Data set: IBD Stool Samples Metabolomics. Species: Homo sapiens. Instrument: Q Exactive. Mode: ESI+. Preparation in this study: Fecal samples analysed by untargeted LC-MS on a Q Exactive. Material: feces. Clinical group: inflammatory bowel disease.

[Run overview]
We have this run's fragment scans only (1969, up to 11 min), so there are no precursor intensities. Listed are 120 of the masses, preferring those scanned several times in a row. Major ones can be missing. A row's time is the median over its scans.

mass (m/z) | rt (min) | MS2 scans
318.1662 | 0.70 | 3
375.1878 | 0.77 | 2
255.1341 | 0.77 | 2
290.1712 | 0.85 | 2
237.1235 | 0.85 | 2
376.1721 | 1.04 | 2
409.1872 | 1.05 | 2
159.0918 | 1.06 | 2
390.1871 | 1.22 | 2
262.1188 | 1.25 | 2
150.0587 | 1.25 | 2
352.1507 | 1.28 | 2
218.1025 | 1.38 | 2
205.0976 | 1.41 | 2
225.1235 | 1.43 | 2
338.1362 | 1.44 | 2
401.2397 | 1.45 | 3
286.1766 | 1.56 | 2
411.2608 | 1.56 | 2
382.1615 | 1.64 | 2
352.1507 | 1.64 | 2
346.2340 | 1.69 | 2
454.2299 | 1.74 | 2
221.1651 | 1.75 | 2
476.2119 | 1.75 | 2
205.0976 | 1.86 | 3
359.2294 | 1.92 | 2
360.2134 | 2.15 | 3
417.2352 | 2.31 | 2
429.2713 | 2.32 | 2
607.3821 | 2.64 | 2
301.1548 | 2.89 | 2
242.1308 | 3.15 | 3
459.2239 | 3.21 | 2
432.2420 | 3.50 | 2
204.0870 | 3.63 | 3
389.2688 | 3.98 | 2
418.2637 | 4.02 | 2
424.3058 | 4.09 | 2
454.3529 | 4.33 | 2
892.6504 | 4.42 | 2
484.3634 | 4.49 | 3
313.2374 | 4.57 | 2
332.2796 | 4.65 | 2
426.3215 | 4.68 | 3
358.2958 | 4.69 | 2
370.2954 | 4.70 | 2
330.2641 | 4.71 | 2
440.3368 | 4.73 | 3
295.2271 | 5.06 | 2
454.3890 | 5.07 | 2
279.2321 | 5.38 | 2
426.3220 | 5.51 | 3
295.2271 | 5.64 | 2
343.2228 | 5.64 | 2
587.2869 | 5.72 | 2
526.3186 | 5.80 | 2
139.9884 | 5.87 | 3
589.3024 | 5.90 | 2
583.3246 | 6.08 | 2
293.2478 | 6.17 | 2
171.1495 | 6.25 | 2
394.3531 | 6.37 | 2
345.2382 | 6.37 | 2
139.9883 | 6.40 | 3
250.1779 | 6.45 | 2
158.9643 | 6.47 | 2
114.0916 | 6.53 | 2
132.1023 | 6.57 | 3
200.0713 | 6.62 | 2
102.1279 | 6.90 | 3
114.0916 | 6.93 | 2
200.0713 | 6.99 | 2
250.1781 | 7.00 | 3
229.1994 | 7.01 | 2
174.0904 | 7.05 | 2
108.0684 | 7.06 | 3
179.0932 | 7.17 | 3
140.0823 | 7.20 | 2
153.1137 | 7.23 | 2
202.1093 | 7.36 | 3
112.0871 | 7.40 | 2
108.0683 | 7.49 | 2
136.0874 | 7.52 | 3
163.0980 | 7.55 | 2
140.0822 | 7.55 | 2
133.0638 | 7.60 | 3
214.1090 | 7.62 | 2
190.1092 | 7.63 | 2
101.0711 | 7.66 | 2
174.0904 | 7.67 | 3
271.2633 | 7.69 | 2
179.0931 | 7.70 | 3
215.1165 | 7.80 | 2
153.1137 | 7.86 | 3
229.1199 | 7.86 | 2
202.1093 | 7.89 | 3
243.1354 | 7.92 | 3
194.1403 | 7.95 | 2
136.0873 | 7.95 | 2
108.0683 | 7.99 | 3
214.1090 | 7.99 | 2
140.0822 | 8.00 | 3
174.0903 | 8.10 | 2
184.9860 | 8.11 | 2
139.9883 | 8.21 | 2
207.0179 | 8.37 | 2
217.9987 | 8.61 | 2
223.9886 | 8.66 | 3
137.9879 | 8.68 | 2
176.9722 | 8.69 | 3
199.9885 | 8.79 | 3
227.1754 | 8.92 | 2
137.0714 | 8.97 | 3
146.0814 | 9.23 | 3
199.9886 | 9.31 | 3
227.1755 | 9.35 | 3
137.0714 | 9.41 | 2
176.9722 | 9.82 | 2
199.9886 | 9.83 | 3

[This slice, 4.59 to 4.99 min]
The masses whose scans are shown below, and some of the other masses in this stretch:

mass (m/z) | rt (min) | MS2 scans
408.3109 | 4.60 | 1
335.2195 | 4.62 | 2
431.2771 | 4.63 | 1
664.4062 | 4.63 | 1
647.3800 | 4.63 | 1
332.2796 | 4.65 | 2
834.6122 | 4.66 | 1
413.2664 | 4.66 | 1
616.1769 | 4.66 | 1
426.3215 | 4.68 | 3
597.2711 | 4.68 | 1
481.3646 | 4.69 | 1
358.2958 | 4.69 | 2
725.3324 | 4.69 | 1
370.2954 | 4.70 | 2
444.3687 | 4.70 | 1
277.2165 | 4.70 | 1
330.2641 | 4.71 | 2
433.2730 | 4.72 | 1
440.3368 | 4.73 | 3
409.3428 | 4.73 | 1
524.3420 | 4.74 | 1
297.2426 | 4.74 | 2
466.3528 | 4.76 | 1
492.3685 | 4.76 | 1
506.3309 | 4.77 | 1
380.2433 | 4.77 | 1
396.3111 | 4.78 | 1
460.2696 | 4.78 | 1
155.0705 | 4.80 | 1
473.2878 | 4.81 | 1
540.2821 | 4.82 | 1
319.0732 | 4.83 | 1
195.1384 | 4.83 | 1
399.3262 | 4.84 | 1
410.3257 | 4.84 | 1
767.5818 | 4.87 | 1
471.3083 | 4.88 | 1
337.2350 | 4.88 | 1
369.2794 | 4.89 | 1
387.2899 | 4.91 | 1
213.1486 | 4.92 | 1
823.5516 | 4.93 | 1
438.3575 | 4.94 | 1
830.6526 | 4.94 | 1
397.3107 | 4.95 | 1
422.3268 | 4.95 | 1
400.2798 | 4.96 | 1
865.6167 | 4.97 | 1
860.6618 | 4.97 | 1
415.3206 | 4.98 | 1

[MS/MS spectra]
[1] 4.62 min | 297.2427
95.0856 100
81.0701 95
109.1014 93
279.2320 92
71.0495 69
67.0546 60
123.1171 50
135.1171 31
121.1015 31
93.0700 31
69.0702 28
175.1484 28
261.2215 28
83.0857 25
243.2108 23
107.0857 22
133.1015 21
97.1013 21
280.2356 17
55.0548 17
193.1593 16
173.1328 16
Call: Assigned product ions: 279.2320 C18H31O2+, 109.1014 C8H13+, 95.0856 C7H11+, 81.0701 C6H9+. A weak lead: FA 18:1;O2, C18H34O4, [M+H-H2O]+. Estimated probability 0.55.

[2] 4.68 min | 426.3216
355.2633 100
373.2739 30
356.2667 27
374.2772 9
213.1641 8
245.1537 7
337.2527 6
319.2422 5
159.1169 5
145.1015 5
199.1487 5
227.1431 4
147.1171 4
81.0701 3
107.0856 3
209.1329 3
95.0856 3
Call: Assigned product ions: 373.2739 C24H37O3+, 355.2633 C24H35O2+, 213.1641 C16H21+. C24H40O5, seen as [M+NH4]+. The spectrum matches cholic acid, C12(C)CCC(O)CC1CC(O)C1C2CC(O)C2(C)C(C(C)CCC(=O)O)CCC12 (MSI level 2). Regioisomers cannot be ruled out by MS2.

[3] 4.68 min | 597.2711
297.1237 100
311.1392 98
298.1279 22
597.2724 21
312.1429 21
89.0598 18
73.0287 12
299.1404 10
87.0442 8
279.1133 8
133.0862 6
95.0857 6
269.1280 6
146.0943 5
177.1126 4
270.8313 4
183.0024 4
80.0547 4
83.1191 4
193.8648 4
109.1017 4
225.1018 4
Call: Assigned product ions: 311.1392 C18H19N2O3+, 299.1404 C17H19N2O3+, 297.1237 C17H17N2O3+, 279.1133 C17H15N2O2+, 87.0442 C4H7O2+, 73.0287 C3H5O2+. Composition C34H37N4O6+; not identified further. Estimated probability 0.95.

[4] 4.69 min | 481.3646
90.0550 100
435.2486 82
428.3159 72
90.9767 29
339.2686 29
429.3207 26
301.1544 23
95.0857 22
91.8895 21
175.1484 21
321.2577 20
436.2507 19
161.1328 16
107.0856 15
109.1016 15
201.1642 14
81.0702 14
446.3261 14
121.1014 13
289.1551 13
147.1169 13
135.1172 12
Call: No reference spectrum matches. No formula scored well. Fragments with one fitting formula: 161.1328 C12H17+, 109.1016 C8H13+, 107.0856 C8H11+, 95.0857 C7H11+, 90.0550 C3H8NO2+.

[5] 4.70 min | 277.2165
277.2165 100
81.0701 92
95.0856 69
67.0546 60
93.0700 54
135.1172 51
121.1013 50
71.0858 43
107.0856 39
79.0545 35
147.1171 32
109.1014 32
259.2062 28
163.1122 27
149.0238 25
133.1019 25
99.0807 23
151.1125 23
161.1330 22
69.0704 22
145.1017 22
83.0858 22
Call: Assigned ions: 95.0856 C7H11+, 81.0701 C6H9+. Composition C18H29O2+; not identified further. Estimated probability 1.00.

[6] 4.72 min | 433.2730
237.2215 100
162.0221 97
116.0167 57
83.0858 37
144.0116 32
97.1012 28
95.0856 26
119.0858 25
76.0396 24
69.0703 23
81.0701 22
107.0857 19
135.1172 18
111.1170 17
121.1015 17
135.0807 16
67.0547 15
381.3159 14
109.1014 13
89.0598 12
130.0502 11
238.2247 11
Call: Assigned product ions: 237.2215 C16H29O+, 162.0221 C5H8NO3S+, 116.0167 C4H6NOS+. Tentative composition C21H41N2O5S+. Estimated probability 0.69.
Ranked candidates for C21H40N2O5S [M+H]+: CCCCCCCCCCCCCC(O)CC(=O)NC(CS)C(=O)NCC(=O)O (in silico): 18%; other: 82%

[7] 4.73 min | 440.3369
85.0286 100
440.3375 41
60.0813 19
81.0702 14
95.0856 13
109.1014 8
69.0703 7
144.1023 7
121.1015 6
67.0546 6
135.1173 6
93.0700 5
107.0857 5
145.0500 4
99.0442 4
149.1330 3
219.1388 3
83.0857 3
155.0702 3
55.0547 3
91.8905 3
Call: Peaks explained: 95.0856 C7H11+, 85.0286 C4H5O2+, 81.0702 C6H9+, 60.0813 C3H10N+. Lipid: CAR 18:2;O (C25H45NO5, [M+H]+).

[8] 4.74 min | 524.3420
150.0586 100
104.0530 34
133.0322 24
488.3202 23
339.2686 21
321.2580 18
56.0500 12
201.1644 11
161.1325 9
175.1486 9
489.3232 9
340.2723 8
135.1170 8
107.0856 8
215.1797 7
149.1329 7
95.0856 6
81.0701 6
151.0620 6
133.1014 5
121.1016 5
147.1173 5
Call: Likely formula C29H49NO5S ([M+H]+, ion C29H50NO5S+). Estimated probability 0.95.
Ranked candidates for C29H49NO5S [M+H]+: Met-DCA, CSCCC(NC(=O)CCC(C)C1CCC2C3CCC4CC(O)CCC4(C)C3CC(O)C12C)C(=O)O: 22%; other: 78%

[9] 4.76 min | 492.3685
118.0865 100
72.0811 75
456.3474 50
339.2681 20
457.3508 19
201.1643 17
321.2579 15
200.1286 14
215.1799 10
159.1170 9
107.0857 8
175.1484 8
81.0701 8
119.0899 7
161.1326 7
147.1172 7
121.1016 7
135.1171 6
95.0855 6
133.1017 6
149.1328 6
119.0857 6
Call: Neutral losses: H4O2 (two waters) to 456.3474. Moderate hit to Val-UDCA, CC(C)C(NC(=O)CCC(C)C1CCC2C3C(O)CC4CC(O)CCC4(C)C3CCC12C)C(=O)O; C29H49NO5 as [M+H]+. The formula is firmer than the structure. Ambiguous: Val-DCA (CC(C)C(NC(=O)CCC(C)C1CCC2C3CCC4CC(O)CCC4(C)C3CC(O)C12C)C(=O)O) fits too.

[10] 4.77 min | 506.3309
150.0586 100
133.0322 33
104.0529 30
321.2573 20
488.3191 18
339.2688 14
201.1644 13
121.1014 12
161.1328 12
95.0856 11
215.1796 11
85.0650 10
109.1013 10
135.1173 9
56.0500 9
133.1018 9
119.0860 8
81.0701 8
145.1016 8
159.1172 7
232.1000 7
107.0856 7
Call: Comes out with scan 8, and together they fit one molecule, C29H49NO5S, as [M+H]+ there and [M+H-H2O]+ here. So this ion is probably C29H48NO4S+.

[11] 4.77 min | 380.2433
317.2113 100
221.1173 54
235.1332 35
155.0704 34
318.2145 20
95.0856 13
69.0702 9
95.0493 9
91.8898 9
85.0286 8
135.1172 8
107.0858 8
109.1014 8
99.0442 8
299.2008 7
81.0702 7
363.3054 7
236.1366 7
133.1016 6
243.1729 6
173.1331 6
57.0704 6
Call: Assigned product ions: 317.2113 C20H29O3+, 235.1332 C14H19O3+, 221.1173 C13H17O3+. Likely formula C21H30O5 ([M+NH4]+, ion C21H34NO5+). Estimated probability 0.91.

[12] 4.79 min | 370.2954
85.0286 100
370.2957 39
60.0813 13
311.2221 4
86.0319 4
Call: Assigned ions: 311.2221 C18H31O4+, 85.0286 C4H5O2+, 60.0813 C3H10N+. Level 3: CAR 14:1 | C21H39NO4 | [M+H]+. Double-bond position and branching are not determined.

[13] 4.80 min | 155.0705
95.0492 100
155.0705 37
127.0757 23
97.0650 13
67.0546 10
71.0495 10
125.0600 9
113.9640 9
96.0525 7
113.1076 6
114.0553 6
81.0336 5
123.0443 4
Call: Assigned ions: 127.0757 C7H11O2+, 97.0650 C6H9O+, 95.0492 C6H7O+, 67.0546 C5H7+. Composition C8H11O3+; not identified further. Estimated probability 1.00.

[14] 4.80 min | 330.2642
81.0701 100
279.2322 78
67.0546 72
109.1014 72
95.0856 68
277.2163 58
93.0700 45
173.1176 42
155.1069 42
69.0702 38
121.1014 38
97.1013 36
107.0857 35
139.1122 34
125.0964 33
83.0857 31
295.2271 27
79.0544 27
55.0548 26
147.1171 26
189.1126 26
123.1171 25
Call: Fragments: 81.0701 C6H9+, 67.0546 C5H7+. Likely formula C18H32O4 ([M+NH4]+, ion C18H36NO4+). Estimated probability 0.97.

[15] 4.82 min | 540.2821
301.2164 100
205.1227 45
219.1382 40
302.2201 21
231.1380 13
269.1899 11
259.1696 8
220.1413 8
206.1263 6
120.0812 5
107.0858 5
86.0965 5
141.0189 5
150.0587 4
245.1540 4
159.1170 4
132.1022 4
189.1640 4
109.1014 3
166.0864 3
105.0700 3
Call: Fragment formulas: 301.2164 C20H29O2+, 231.1380 C15H19O2+, 219.1382 C14H19O2+, 205.1227 C13H17O2+. Likely formula C27H38O10 ([M+NH4]+, ion C27H42NO10+). Estimated probability 0.94. Class: Prenol lipids.

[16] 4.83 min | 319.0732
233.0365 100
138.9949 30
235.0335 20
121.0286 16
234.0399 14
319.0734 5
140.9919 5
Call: Peaks explained: 233.0365 C13H10ClO2+, 138.9949 C7H4ClO+, 121.0286 C7H5O2+. [M+H]+, C17H15ClO4, CC(C)(Oc1ccc(C(=O)c2ccc(Cl)cc2)cc1)C(=O)O, Fenofibric acid [level 2] No standard was run, so an isomer is possible.

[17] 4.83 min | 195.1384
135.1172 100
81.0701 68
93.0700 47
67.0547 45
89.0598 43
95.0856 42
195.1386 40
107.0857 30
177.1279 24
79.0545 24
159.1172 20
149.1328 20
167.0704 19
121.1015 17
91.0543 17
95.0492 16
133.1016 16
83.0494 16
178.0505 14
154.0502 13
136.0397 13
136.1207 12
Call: Fragment formulas: 135.1172 C10H15+, 93.0700 C7H9+, 81.0701 C6H9+. Composition C12H19O2+; not identified further. Estimated probability 1.00.

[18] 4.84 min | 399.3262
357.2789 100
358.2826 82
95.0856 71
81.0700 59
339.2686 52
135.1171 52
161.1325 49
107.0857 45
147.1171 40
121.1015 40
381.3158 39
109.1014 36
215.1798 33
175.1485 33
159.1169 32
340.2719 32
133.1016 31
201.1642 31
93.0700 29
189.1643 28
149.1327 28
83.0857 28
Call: Fragment formulas: 357.2789 C24H37O2+, 95.0856 C7H11+, 81.0700 C6H9+. Composition C27H43O2+; not identified further. Estimated probability 1.00. Class: Steroids and steroid derivatives.

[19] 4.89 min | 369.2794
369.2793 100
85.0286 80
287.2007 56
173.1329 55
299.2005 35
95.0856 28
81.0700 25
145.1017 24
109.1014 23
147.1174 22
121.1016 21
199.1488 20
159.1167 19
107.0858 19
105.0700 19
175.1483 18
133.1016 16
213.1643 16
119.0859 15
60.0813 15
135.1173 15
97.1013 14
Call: Fragments: 287.2007 C19H27O2+, 85.0286 C4H5O2+. Composition C25H37O2+; not identified further. Estimated probability 0.96.

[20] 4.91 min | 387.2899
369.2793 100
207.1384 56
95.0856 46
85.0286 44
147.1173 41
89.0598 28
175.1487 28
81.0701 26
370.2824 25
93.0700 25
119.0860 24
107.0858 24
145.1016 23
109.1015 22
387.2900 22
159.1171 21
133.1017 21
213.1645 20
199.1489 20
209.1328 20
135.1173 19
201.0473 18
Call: Fragment formulas: 369.2793 C25H37O2+, 207.1384 C13H19O2+. Composition C25H39O3+; not identified further. Estimated probability 1.00.

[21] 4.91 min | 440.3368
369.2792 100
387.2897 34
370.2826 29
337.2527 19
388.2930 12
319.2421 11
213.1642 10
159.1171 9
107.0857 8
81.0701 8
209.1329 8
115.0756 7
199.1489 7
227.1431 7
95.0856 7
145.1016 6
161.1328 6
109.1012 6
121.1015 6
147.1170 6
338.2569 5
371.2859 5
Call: Peaks explained: 387.2897 C25H39O3+, 369.2792 C25H37O2+, 337.2527 C24H33O+, 213.1642 C16H21+. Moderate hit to Cholic Acid, Methyl Ester, COC(=O)CCC(C)C1CCC2C3C(O)CC4CC(O)CCC4(C)C3CC(O)C12C; C25H42O5 as [M+NH4]+. The formula is firmer than the structure.

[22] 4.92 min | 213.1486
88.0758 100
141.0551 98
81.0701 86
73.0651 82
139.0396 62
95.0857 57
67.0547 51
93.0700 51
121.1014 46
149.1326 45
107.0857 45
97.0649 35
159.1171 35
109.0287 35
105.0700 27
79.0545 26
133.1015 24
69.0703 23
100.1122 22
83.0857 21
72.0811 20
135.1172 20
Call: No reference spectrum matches. No formula scored well. Precursor loses 3 H2O to 159.1171, CH2O2 + H2O to 149.1326. Fragments with one fitting formula: 141.0551 C7H9O3+, 95.0857 C7H11+, 81.0701 C6H9+, 73.0651 C4H9O+, 67.0547 C5H7+.

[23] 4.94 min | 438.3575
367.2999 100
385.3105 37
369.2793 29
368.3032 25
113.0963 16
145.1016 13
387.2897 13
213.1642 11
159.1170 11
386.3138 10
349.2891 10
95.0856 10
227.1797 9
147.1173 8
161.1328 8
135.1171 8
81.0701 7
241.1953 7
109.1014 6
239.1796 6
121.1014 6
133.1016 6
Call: Fragment formulas: 385.3105 C26H41O2+, 367.2999 C26H39O+, 145.1016 C11H13+. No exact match. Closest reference: trihydroxycholestanoic acid, CC(CCCC(C)C1CCC2C3C(O)CC4CC(O)CCC4(C)C3CC(O)C12C)C(=O)O ([M+NH4]+ 468.3684), shifted by -30.0106 (-CH2O). Formula C26H44O4, [M+NH4]+. The link is tentative.

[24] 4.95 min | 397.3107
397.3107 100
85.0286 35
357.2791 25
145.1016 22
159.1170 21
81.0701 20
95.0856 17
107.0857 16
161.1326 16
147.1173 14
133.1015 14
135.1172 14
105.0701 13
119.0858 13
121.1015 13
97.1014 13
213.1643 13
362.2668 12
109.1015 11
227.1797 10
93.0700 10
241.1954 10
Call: Assigned product ions: 357.2791 C24H37O2+, 85.0286 C4H5O2+. Composition C27H41O2+; not identified further. Estimated probability 0.98.

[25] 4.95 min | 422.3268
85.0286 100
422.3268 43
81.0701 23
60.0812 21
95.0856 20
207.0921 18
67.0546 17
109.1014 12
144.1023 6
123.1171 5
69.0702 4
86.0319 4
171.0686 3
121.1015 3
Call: Assigned product ions: 95.0856 C7H11+, 85.0286 C4H5O2+, 81.0701 C6H9+, 60.0812 C3H10N+. Composition C25H44NO4+; not identified further. Estimated probability 1.00.

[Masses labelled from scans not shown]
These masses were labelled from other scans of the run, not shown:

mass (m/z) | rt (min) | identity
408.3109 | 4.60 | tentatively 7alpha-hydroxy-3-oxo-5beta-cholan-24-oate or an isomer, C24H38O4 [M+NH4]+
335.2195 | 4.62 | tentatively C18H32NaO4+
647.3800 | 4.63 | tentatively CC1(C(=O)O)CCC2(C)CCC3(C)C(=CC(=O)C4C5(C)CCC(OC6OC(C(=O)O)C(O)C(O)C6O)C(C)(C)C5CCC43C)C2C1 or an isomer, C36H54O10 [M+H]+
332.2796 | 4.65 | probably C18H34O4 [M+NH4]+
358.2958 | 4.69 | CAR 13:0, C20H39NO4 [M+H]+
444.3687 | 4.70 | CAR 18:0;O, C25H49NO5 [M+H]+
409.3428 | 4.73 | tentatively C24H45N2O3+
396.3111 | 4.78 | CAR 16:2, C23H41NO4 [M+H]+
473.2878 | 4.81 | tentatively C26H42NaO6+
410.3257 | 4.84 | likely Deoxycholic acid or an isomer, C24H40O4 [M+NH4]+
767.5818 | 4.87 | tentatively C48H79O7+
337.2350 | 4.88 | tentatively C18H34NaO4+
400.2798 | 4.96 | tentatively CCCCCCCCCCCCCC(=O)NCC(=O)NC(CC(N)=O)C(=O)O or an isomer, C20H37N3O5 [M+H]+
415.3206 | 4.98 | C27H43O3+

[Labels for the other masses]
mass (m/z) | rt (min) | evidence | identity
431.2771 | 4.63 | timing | probably [M+Na]+ of the molecule that gives 426.3215 (putatively cholic acid)
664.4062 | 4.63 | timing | probably [M+NH4]+ of the molecule that gives 647.3800 (C36H54O10)
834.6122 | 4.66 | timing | probably [2M+NH4]+ of the molecule that gives 426.3215 (putatively cholic acid)
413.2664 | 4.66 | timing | probably [M+Na]+ of the molecule that gives 408.3109 (tentatively 7alpha-hydroxy-3-oxo-5beta-cholan-24-oate or an isomer)
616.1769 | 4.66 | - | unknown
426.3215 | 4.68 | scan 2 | putatively cholic acid, C24H40O5 [M+NH4]+
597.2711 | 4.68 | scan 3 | C34H37N4O6+
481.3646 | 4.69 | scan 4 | unknown
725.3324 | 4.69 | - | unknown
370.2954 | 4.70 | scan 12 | CAR 14:1, C21H39NO4 [M+H]+
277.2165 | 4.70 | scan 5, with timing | probably [M+H-2H2O]+ of the molecule that gives 330.2641 (C18H32O4)
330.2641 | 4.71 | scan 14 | probably C18H32O4 [M+NH4]+
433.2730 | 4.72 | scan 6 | tentatively C21H41N2O5S+
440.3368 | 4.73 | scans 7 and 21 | CAR 18:2;O, C25H45NO5 [M+H]+
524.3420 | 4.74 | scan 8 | probably C29H49NO5S [M+H]+
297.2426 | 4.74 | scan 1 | tentatively FA 18:1;O2, C18H34O4 [M+H-H2O]+
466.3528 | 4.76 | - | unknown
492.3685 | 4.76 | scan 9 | tentatively Val-UDCA or an isomer, C29H49NO5 [M+H]+
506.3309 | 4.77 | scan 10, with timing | probably [M+H-H2O]+ of the molecule that gives 524.3420 (C29H49NO5S)
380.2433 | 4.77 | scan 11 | probably C21H30O5 [M+NH4]+
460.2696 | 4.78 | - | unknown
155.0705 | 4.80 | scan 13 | C8H11O3+
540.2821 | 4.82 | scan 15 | probably C27H38O10 [M+NH4]+
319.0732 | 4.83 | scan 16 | putatively Fenofibric acid, C17H15ClO4 [M+H]+
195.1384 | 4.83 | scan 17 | C12H19O2+
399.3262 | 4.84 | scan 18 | C27H43O2+
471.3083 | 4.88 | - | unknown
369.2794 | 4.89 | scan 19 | C25H37O2+
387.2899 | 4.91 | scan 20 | C25H39O3+
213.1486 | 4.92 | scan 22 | unknown
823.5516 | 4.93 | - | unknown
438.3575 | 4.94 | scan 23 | probably C26H44O4 [M+NH4]+
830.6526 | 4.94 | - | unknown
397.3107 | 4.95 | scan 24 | C27H41O2+
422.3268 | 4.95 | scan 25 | C25H44NO4+
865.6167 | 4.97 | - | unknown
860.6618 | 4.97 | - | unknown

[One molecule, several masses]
- At 4.60 min, 2 masses probably come from one molecule, tentatively 7alpha-hydroxy-3-oxo-5beta-cholan-24-oate or an isomer (C24H38O4): 408.3109 [M+NH4]+ and 413.2664 [M+Na]+.
- At 4.63 min, 2 masses probably come from one molecule, tentatively CC1(C(=O)O)CCC2(C)CCC3(C)C(=CC(=O)C4C5(C)CCC(OC6OC(C(=O)O)C(O)C(O)C6O)C(C)(C)C5CCC43C)C2C1 or an isomer (C36H54O10): 647.3800 [M+H]+ and 664.4062 [M+NH4]+.
- At 4.68 min, 3 masses probably come from one molecule, putatively cholic acid (C24H40O5): 426.3215 [M+NH4]+, 431.2771 [M+Na]+ and 834.6122 [2M+NH4]+.
- At 4.71 min, 2 masses probably come from one molecule, C18H32O4: 330.2641 [M+NH4]+ and 277.2165 [M+H-2H2O]+.
- At 4.74 min, 2 masses probably come from one molecule, C29H49NO5S: 524.3420 [M+H]+ and 506.3309 [M+H-H2O]+.